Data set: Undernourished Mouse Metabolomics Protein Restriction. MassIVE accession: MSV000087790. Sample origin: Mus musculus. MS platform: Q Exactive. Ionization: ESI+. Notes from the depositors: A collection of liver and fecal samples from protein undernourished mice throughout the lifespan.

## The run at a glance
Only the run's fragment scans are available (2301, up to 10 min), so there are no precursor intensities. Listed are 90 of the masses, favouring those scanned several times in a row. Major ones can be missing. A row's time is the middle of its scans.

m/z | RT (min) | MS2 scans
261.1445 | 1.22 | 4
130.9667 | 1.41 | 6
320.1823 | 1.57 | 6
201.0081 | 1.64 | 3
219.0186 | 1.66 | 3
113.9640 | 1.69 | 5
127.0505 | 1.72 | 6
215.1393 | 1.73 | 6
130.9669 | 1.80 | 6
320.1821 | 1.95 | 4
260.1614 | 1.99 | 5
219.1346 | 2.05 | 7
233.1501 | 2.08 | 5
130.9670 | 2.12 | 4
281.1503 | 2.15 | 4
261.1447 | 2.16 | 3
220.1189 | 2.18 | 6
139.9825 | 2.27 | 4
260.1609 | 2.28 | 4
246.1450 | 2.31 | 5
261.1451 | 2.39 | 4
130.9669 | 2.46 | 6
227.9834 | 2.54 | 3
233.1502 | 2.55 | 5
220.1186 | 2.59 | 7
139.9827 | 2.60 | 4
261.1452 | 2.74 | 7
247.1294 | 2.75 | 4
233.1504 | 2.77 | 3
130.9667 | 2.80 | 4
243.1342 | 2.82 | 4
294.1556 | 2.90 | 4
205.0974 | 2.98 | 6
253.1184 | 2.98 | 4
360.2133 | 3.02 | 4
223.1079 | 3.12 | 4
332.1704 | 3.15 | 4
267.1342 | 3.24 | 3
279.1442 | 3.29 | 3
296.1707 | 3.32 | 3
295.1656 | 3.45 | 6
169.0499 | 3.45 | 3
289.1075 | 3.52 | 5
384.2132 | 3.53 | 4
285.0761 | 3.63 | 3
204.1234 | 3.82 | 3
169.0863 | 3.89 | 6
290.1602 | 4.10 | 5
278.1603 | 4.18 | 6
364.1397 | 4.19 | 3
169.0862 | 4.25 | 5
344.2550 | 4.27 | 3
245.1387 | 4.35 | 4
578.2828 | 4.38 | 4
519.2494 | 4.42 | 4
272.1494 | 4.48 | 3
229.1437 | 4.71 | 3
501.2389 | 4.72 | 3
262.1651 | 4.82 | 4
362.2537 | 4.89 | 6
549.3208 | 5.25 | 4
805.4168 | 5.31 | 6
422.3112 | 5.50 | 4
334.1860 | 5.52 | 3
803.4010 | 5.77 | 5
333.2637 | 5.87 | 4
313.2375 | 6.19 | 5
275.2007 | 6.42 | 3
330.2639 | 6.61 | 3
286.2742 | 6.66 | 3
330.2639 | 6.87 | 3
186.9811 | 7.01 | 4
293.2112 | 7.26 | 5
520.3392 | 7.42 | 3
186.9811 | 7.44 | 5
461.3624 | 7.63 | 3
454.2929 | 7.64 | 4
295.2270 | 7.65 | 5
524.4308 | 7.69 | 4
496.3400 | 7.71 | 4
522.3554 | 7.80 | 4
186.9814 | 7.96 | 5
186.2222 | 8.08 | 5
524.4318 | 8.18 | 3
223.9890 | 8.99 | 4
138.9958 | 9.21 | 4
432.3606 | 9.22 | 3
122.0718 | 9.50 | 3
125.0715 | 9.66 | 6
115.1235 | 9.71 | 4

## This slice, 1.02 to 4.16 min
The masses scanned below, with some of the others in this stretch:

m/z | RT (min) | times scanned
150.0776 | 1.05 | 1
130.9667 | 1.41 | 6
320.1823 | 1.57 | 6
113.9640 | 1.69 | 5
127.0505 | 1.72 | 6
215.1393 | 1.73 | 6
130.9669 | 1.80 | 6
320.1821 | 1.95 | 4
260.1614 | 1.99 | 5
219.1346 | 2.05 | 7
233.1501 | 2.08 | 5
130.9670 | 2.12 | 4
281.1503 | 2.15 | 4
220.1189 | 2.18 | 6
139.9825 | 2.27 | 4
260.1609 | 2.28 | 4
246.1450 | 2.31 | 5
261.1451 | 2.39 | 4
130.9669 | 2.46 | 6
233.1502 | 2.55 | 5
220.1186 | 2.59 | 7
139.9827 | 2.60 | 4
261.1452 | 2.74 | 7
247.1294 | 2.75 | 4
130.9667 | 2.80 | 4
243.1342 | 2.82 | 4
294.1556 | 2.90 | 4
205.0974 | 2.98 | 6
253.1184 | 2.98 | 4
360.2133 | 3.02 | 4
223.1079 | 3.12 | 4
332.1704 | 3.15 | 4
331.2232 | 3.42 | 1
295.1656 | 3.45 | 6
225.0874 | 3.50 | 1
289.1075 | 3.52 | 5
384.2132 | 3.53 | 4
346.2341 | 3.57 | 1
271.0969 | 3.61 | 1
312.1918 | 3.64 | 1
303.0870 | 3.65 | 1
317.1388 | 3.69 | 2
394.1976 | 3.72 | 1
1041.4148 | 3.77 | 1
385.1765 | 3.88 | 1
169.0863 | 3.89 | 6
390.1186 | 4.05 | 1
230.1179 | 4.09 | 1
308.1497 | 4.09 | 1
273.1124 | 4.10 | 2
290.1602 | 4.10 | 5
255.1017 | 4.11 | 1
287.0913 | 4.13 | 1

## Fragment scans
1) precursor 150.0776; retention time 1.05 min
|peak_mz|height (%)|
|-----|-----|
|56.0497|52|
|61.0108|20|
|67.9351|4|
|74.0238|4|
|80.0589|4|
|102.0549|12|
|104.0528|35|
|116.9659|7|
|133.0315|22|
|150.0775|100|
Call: Likely CNc1ncnc2nc[nH]c12 (C6H7N5, [M+H]+).

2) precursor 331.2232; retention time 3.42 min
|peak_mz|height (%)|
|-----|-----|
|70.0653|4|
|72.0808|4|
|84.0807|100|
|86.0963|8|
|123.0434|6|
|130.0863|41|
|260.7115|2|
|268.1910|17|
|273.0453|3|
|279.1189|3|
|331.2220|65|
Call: C16H31N2O5+; most likely C16H30N2O5 as [M+H]+. No structure assigned. (p = 0.98). Class: Carboxylic acids and derivatives.
Structure candidates for C16H30N2O5 [M+H]+, most likely first:
  NC(CCCCNC(=O)CCCCCCCCC(=O)O)C(=O)O (in silico) 0.12
  NCCCCC(NC(=O)CCCCCCCCC(=O)O)C(=O)O (in silico) 0.07
  none of these 0.81
Annotated peaks:
  331.2220 = precursor
  268.1910 = C15H26NO3+
  130.0863 = C6H12NO2+
  123.0434 = C7H7O2+
  86.0963 = C5H12N+
  84.0807 = C5H10N+
  72.0808 = C4H10N+
  70.0653 = C4H8N+

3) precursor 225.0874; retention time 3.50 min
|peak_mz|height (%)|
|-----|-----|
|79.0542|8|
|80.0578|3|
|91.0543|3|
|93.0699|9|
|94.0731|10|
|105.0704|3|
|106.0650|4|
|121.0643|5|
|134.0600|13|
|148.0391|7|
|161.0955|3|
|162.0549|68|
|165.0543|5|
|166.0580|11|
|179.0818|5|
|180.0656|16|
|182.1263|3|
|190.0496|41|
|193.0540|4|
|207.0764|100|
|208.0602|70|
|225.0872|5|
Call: The ion is C10H13N2O4+. (p = 1.00).
Annotated peaks:
  225.0872 = precursor
  208.0602 = C10H10NO4+
  207.0764 = C10H11N2O3+
  190.0496 = C10H8NO3+
  180.0656 = C9H10NO3+
  179.0818 = C9H11N2O2+
  165.0543 = C9H9O3+
  162.0549 = C9H8NO2+
  148.0391 = C8H6NO2+
  134.0600 = C8H8NO+
  121.0643 = C8H9O+
  93.0699 = C7H9+
  79.0542 = C6H7+

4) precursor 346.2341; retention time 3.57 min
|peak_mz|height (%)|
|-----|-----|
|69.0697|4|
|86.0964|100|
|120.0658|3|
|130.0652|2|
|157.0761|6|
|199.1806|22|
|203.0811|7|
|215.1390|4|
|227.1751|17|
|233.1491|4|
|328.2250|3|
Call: C16H32N3O5+; most likely C16H31N3O5 as [M+H]+. No structure assigned. (p = 0.99).
Annotated peaks:
  233.1491 = C10H21N2O4+
  227.1751 = C12H23N2O2+
  199.1806 = C11H23N2O+
  157.0761 = C10H9N2+
  86.0964 = C5H12N+

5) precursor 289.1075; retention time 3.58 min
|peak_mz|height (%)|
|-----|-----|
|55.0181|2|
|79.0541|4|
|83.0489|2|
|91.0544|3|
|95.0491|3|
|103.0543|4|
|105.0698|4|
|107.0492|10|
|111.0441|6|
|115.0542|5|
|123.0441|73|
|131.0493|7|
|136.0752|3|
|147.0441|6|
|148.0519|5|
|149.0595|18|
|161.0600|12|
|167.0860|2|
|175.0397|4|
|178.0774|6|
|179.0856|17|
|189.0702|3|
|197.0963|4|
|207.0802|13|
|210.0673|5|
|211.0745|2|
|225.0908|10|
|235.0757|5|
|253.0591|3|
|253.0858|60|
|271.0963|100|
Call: The ion is C16H17O5+. (p = 0.99).
Annotated peaks:
  271.0963 = C16H15O4+
  253.0858 = C16H13O3+
  235.0757 = C16H11O2+
  225.0908 = C15H13O2+
  207.0802 = C15H11O+
  197.0963 = C14H13O+
  179.0856 = C14H11+
  161.0600 = C10H9O2+
  149.0595 = C9H9O2+
  147.0441 = C9H7O2+
  131.0493 = C9H7O+
  123.0441 = C7H7O2+
  115.0542 = C9H7+
  111.0441 = C6H7O2+
  107.0492 = C7H7O+
  105.0698 = C8H9+
  79.0541 = C6H7+

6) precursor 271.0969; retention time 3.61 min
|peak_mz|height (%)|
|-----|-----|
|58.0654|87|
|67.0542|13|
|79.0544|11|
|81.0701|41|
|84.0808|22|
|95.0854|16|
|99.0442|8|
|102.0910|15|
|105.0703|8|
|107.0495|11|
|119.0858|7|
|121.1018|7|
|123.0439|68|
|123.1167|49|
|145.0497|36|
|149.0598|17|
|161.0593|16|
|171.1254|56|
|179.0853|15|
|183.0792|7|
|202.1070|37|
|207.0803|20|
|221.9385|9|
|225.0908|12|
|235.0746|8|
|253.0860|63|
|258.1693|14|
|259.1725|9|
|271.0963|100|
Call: Losses from the precursor: H2O to 253.0860, CH2O2 to 225.0908, CH2O2 + H2O to 207.0803. By mass alone: 123.0439 C7H7O2+, 119.0858 C9H11+, 107.0495 C7H7O+, 105.0703 C8H9+, 99.0442 C5H7O2+, 84.0808 C5H10N+, 81.0701 C6H9+, 79.0544 C6H7+, 67.0542 C5H7+, 58.0654 C3H8N+. Often a marker: 84.0808 (lysine or pipecolate immonium); isomers are possible.

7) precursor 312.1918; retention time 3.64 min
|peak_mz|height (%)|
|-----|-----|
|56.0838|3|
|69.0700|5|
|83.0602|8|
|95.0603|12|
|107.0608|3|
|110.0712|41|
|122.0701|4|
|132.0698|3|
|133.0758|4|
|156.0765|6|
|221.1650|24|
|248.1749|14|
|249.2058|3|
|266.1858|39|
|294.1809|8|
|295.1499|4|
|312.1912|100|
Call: C15H26N3O4+; most likely C15H25N3O4 as [M+H]+. No structure assigned. (p = 0.89). Class: Carboxylic acids and derivatives.
Structure candidates for C15H25N3O4 [M+H]+, most likely first:
  CCCCCC1OC(O)CC1n1cnc(CC(N)C(=O)O)c1 0.29
  O=C(CCCCCCCCO)NC(Cc1cnc[nH]1)C(=O)O (in silico) 0.04
  none of these 0.67
Annotated peaks:
  312.1912 = precursor
  294.1809 = C15H24N3O3+
  266.1858 = C14H24N3O2+
  248.1749 = C14H22N3O+
  221.1650 = C13H21N2O+
  156.0765 = C6H10N3O2+
  133.0758 = C8H9N2+
  110.0712 = C5H8N3+
  107.0608 = C6H7N2+
  95.0603 = C5H7N2+
  83.0602 = C4H7N2+
  69.0700 = C5H9+

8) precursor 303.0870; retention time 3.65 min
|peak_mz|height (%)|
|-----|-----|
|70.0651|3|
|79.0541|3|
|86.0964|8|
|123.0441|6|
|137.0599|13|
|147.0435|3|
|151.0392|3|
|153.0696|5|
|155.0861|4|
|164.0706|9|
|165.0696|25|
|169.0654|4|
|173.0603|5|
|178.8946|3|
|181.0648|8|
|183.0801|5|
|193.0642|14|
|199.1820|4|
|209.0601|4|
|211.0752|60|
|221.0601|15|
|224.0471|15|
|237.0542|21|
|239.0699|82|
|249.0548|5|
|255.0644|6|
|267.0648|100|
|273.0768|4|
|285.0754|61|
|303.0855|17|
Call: C16H15O6+; most likely C16H14O6 as [M+H]+. No structure assigned. (p = 0.84).
Structure candidates for C16H14O6 [M+H]+, most likely first:
  O=C1C=CC23CC(O)(COC2=C1O)Cc1cc(O)c(O)cc13 0.05
  Oc1ccc2c(c1)COC21Cc2cc(O)c(O)cc2C(O)O1 0.05
  none of these 0.90
Annotated peaks:
  303.0855 = precursor
  285.0754 = C16H13O5+
  267.0648 = C16H11O4+
  255.0644 = C15H11O4+
  249.0548 = C16H9O3+
  239.0699 = C15H11O3+
  237.0542 = C15H9O3+
  224.0471 = C14H8O3+•
  221.0601 = C15H9O2+
  211.0752 = C14H11O2+
  209.0601 = C14H9O2+
  193.0642 = C14H9O+
  183.0801 = C13H11O+
  181.0648 = C13H9O+
  173.0603 = C11H9O2+
  165.0696 = C13H9+
  153.0696 = C12H9+
  137.0599 = C8H9O2+
  123.0441 = C7H7O2+

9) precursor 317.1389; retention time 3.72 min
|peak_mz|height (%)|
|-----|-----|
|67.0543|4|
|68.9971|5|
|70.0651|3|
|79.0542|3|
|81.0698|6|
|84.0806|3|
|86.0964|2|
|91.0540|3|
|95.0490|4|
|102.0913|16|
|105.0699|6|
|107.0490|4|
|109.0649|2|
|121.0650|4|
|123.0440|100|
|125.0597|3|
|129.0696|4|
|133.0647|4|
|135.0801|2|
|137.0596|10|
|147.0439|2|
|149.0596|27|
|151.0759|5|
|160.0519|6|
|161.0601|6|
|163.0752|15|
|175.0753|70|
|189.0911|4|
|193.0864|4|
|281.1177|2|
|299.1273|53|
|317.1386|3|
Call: Ion formula probably C18H21O5+. (p = 0.69).
Annotated peaks:
  317.1386 = precursor
  299.1273 = C18H19O4+
  193.0864 = C11H13O3+
  175.0753 = C11H11O2+
  163.0752 = C10H11O2+
  161.0601 = C10H9O2+
  151.0759 = C9H11O2+
  149.0596 = C9H9O2+
  137.0596 = C8H9O2+
  123.0440 = C7H7O2+
  105.0699 = C8H9+
  81.0698 = C6H9+
  68.9971 = C3HO2+
  67.0543 = C5H7+

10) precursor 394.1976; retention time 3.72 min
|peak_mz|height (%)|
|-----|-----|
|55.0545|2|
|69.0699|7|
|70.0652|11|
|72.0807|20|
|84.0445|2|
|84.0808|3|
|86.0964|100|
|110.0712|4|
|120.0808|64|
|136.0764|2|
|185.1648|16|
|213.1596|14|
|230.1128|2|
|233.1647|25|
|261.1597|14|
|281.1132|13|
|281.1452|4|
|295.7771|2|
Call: C19H28N3O6+; most likely C19H27N3O6 as [M+H]+. No structure assigned. (p = 0.97). Class: Carboxylic acids and derivatives.
Structure candidates for C19H27N3O6 [M+H]+, most likely first:
  Ile-Phe-Asp, CCC(C)C(N)C(=O)NC(Cc1ccccc1)C(=O)NC(CC(=O)O)C(=O)O 0.51
  Leu-Phe-Asp, CC(C)CC(N)C(=O)NC(Cc1ccccc1)C(=O)NC(CC(=O)O)C(=O)O 0.09
  none of these 0.40
Annotated peaks:
  281.1132 = C13H17N2O5+
  261.1597 = C15H21N2O2+
  233.1647 = C14H21N2O+
  213.1596 = C11H21N2O2+
  185.1648 = C10H21N2O+
  120.0808 = C8H10N+
  86.0964 = C5H12N+
  72.0807 = C4H10N+
  70.0652 = C4H8N+
  69.0699 = C5H9+

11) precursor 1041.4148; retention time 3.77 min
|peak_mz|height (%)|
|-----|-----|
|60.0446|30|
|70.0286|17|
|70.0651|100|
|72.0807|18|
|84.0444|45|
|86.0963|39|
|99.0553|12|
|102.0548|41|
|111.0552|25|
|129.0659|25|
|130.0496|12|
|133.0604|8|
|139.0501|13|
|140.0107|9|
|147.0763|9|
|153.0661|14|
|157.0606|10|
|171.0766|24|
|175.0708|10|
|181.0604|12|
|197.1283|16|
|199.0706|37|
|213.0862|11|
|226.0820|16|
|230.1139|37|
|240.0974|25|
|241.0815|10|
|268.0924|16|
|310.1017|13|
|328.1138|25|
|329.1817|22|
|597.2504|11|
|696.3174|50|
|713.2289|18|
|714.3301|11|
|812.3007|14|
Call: By mass alone: 171.0766 C7H11N2O3+, 157.0606 C6H9N2O3+, 153.0661 C7H9N2O2+, 147.0763 C5H11N2O3+, 139.0501 C6H7N2O2+, 130.0496 C5H8NO3+, 129.0659 C5H9N2O2+, 111.0552 C5H7N2O+, 102.0548 C4H8NO2+, 99.0553 C4H7N2O+, 86.0963 C5H12N+, 84.0444 C4H6NO+, 72.0807 C4H10N+, 70.0651 C4H8N+, 70.0286 C3H4NO+, 60.0446 C2H6NO+. Often a marker: 86.0963 (leucine or isoleucine immonium), 84.0444 (glutamate or glutamine fragment), 70.0651 (proline immonium); isomers are possible.

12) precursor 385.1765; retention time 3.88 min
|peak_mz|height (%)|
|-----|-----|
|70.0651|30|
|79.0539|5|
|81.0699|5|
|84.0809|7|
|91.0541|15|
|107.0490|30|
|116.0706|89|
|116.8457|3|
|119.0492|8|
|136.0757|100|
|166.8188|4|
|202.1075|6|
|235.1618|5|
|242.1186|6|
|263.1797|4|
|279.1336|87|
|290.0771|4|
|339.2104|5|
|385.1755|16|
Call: C21H25N2O5+; most likely C21H24N2O5 as [M+H]+. No structure assigned. (p = 0.98). Class: Carboxylic acids and derivatives.
Structure candidates for C21H24N2O5 [M+H]+, most likely first:
  O=C(O)C1CCCN1C(=O)C(Cc1ccc(O)cc1)NCc1ccccc1O (in silico) 0.14
  none of these 0.86
Annotated peaks:
  385.1755 = precursor
  279.1336 = C14H19N2O4+
  263.1797 = C20H23+
  202.1075 = C9H16NO4+
  136.0757 = C8H10NO+
  119.0492 = C8H7O+
  116.0706 = C5H10NO2+
  107.0490 = C7H7O+
  91.0541 = C7H7+
  84.0809 = C5H10N+
  81.0699 = C6H9+
  79.0539 = C6H7+
  70.0651 = C4H8N+

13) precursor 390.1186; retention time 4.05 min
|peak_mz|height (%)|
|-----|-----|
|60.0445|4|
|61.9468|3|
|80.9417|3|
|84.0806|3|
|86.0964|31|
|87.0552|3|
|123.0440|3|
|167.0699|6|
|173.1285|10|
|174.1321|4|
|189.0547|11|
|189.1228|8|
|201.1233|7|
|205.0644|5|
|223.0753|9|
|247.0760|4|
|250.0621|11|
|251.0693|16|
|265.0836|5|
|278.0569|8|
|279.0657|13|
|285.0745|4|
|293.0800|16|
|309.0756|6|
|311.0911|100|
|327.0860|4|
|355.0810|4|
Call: The ion is C19H20NO8+. Another ion of the same compound would help confirm this. (p = 0.97).
Annotated peaks:
  327.0860 = C18H15O6+
  311.0911 = C18H15O5+
  309.0756 = C18H13O5+
  293.0800 = C18H13O4+
  279.0657 = C17H11O4+
  251.0693 = C16H11O3+
  250.0621 = C16H10O3+•
  247.0760 = C17H11O2+
  223.0753 = C15H11O2+
  205.0644 = C15H9O+
  189.0547 = C11H9O3+
  167.0699 = C9H11O3+
  86.0964 = C5H12N+

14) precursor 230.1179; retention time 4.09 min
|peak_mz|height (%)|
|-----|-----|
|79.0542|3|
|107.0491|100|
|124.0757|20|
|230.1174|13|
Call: The ion is C14H16NO2+. (p = 1.00).
Annotated peaks:
  230.1174 = precursor
  124.0757 = C7H10NO+
  107.0491 = C7H7O+

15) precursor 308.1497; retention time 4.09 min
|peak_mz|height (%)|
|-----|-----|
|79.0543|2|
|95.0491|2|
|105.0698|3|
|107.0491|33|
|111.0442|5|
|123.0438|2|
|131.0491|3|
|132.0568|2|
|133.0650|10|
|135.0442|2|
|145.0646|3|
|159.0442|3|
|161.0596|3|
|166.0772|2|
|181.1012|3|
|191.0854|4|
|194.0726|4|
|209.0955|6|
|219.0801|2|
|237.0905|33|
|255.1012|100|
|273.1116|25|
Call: The ion is C16H22NO5+. (p = 0.94).
Annotated peaks:
  273.1116 = C16H17O4+
  255.1012 = C16H15O3+
  237.0905 = C16H13O2+
  209.0955 = C15H13O+
  191.0854 = C15H11+
  133.0650 = C9H9O+
  111.0442 = C6H7O2+
  107.0491 = C7H7O+

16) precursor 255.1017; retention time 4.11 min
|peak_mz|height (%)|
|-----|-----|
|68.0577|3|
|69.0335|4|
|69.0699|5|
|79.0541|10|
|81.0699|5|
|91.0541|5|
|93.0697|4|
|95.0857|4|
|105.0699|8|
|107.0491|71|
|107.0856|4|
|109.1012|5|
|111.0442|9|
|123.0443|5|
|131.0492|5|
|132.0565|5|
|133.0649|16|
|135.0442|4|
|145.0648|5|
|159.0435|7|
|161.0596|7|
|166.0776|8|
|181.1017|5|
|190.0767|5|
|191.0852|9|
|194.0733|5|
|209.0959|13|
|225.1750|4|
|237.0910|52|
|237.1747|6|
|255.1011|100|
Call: The ion is C16H15O3+. (p = 0.99).
Annotated peaks:
  255.1011 = precursor
  237.0910 = C16H13O2+
  209.0959 = C15H13O+
  191.0852 = C15H11+
  181.1017 = C14H13+
  166.0776 = C13H10+•
  161.0596 = C10H9O2+
  159.0435 = C10H7O2+
  145.0648 = C10H9O+
  135.0442 = C8H7O2+
  133.0649 = C9H9O+
  131.0492 = C9H7O+
  123.0443 = C7H7O2+
  111.0442 = C6H7O2+
  107.0856 = C8H11+
  107.0491 = C7H7O+
  105.0699 = C8H9+
  93.0697 = C7H9+
  91.0541 = C7H7+
  81.0699 = C6H9+
  79.0541 = C6H7+
  69.0699 = C5H9+
  69.0335 = C4H5O+

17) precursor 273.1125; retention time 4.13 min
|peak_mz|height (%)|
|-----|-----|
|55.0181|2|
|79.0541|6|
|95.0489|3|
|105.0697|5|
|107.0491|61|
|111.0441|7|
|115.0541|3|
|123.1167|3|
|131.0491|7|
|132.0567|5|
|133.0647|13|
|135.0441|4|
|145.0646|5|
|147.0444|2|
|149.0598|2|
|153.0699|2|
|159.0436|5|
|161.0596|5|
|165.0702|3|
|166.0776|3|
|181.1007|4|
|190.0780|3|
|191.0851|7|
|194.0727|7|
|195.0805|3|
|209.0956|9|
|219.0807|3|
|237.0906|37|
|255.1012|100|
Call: The ion is C16H17O4+. (p = 1.00).
Annotated peaks:
  255.1012 = C16H15O3+
  237.0906 = C16H13O2+
  209.0956 = C15H13O+
  191.0851 = C15H11+
  161.0596 = C10H9O2+
  159.0436 = C10H7O2+
  145.0646 = C10H9O+
  133.0647 = C9H9O+
  131.0491 = C9H7O+
  111.0441 = C6H7O2+
  107.0491 = C7H7O+
  105.0697 = C8H9+
  79.0541 = C6H7+

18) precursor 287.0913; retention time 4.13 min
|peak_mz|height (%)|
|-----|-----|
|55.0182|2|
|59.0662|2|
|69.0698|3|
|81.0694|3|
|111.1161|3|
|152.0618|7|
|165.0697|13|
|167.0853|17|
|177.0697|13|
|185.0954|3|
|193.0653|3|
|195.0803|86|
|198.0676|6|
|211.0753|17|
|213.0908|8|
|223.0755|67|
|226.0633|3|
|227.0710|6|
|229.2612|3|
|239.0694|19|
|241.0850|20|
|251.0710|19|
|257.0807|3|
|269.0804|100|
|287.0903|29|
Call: The ion is C16H15O5+. (p = 0.99).
Annotated peaks:
  287.0903 = precursor
  269.0804 = C16H13O4+
  251.0710 = C16H11O3+
  241.0850 = C15H13O3+
  239.0694 = C15H11O3+
  227.0710 = C14H11O3+
  223.0755 = C15H11O2+
  213.0908 = C14H13O2+
  211.0753 = C14H11O2+
  195.0803 = C14H11O+
  177.0697 = C14H9+
  167.0853 = C13H11+
  165.0697 = C13H9+

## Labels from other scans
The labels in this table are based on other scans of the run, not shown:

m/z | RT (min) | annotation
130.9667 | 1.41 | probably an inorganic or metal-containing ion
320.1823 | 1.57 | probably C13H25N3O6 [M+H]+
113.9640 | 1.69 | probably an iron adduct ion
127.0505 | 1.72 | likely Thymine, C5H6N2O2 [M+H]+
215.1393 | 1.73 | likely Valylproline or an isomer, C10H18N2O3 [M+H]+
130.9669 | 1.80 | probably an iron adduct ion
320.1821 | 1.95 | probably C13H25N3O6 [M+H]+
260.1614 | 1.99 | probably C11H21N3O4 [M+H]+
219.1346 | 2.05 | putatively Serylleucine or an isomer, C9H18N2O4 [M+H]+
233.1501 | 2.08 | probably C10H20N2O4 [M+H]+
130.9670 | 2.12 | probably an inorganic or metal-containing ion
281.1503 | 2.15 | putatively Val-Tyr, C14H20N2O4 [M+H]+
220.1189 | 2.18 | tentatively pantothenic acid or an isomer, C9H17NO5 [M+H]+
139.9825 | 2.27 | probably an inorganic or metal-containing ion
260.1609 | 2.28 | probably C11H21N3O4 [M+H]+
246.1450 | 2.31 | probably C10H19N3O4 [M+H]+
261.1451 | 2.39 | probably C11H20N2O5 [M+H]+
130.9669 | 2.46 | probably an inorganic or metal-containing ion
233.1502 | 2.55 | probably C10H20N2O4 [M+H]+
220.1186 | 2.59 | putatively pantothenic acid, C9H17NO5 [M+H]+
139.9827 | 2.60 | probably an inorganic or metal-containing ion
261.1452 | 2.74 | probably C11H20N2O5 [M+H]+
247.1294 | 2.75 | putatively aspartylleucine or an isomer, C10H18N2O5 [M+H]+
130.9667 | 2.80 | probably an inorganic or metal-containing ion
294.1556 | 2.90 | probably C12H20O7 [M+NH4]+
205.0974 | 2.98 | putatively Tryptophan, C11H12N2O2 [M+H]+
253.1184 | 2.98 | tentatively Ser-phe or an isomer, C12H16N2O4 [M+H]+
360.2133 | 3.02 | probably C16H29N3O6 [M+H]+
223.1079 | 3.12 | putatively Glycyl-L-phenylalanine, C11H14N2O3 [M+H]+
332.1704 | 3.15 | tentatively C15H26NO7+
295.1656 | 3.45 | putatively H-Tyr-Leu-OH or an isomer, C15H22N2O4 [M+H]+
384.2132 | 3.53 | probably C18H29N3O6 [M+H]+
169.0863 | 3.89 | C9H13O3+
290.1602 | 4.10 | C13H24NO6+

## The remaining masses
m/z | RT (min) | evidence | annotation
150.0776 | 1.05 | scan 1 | likely CNc1ncnc2nc[nH]c12, C6H7N5 [M+H]+
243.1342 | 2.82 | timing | probably [M+H-H2O]+ of the molecule that gives 261.1452 (C11H20N2O5)
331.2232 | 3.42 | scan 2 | probably C16H30N2O5 [M+H]+
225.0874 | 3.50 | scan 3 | C10H13N2O4+
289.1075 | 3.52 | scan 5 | C16H17O5+
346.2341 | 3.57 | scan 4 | probably C16H31N3O5 [M+H]+
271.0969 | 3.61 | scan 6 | unknown
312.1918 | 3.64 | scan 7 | probably C15H25N3O4 [M+H]+
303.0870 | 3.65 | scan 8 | probably C16H14O6 [M+H]+
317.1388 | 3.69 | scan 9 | tentatively C18H21O5+
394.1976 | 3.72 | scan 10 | probably C19H27N3O6 [M+H]+
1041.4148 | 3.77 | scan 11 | unknown
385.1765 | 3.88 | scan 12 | probably C21H24N2O5 [M+H]+
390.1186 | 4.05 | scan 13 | probably C19H20NO8+
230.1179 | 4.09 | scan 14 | C14H16NO2+
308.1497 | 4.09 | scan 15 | C16H22NO5+
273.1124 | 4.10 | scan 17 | C16H17O4+
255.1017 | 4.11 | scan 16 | C16H15O3+
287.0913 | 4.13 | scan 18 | C16H15O5+

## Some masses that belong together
- At 2.74 min, 2 masses probably come from one molecule, C11H20N2O5: 261.1452 [M+H]+ and 243.1342 [M+H-H2O]+.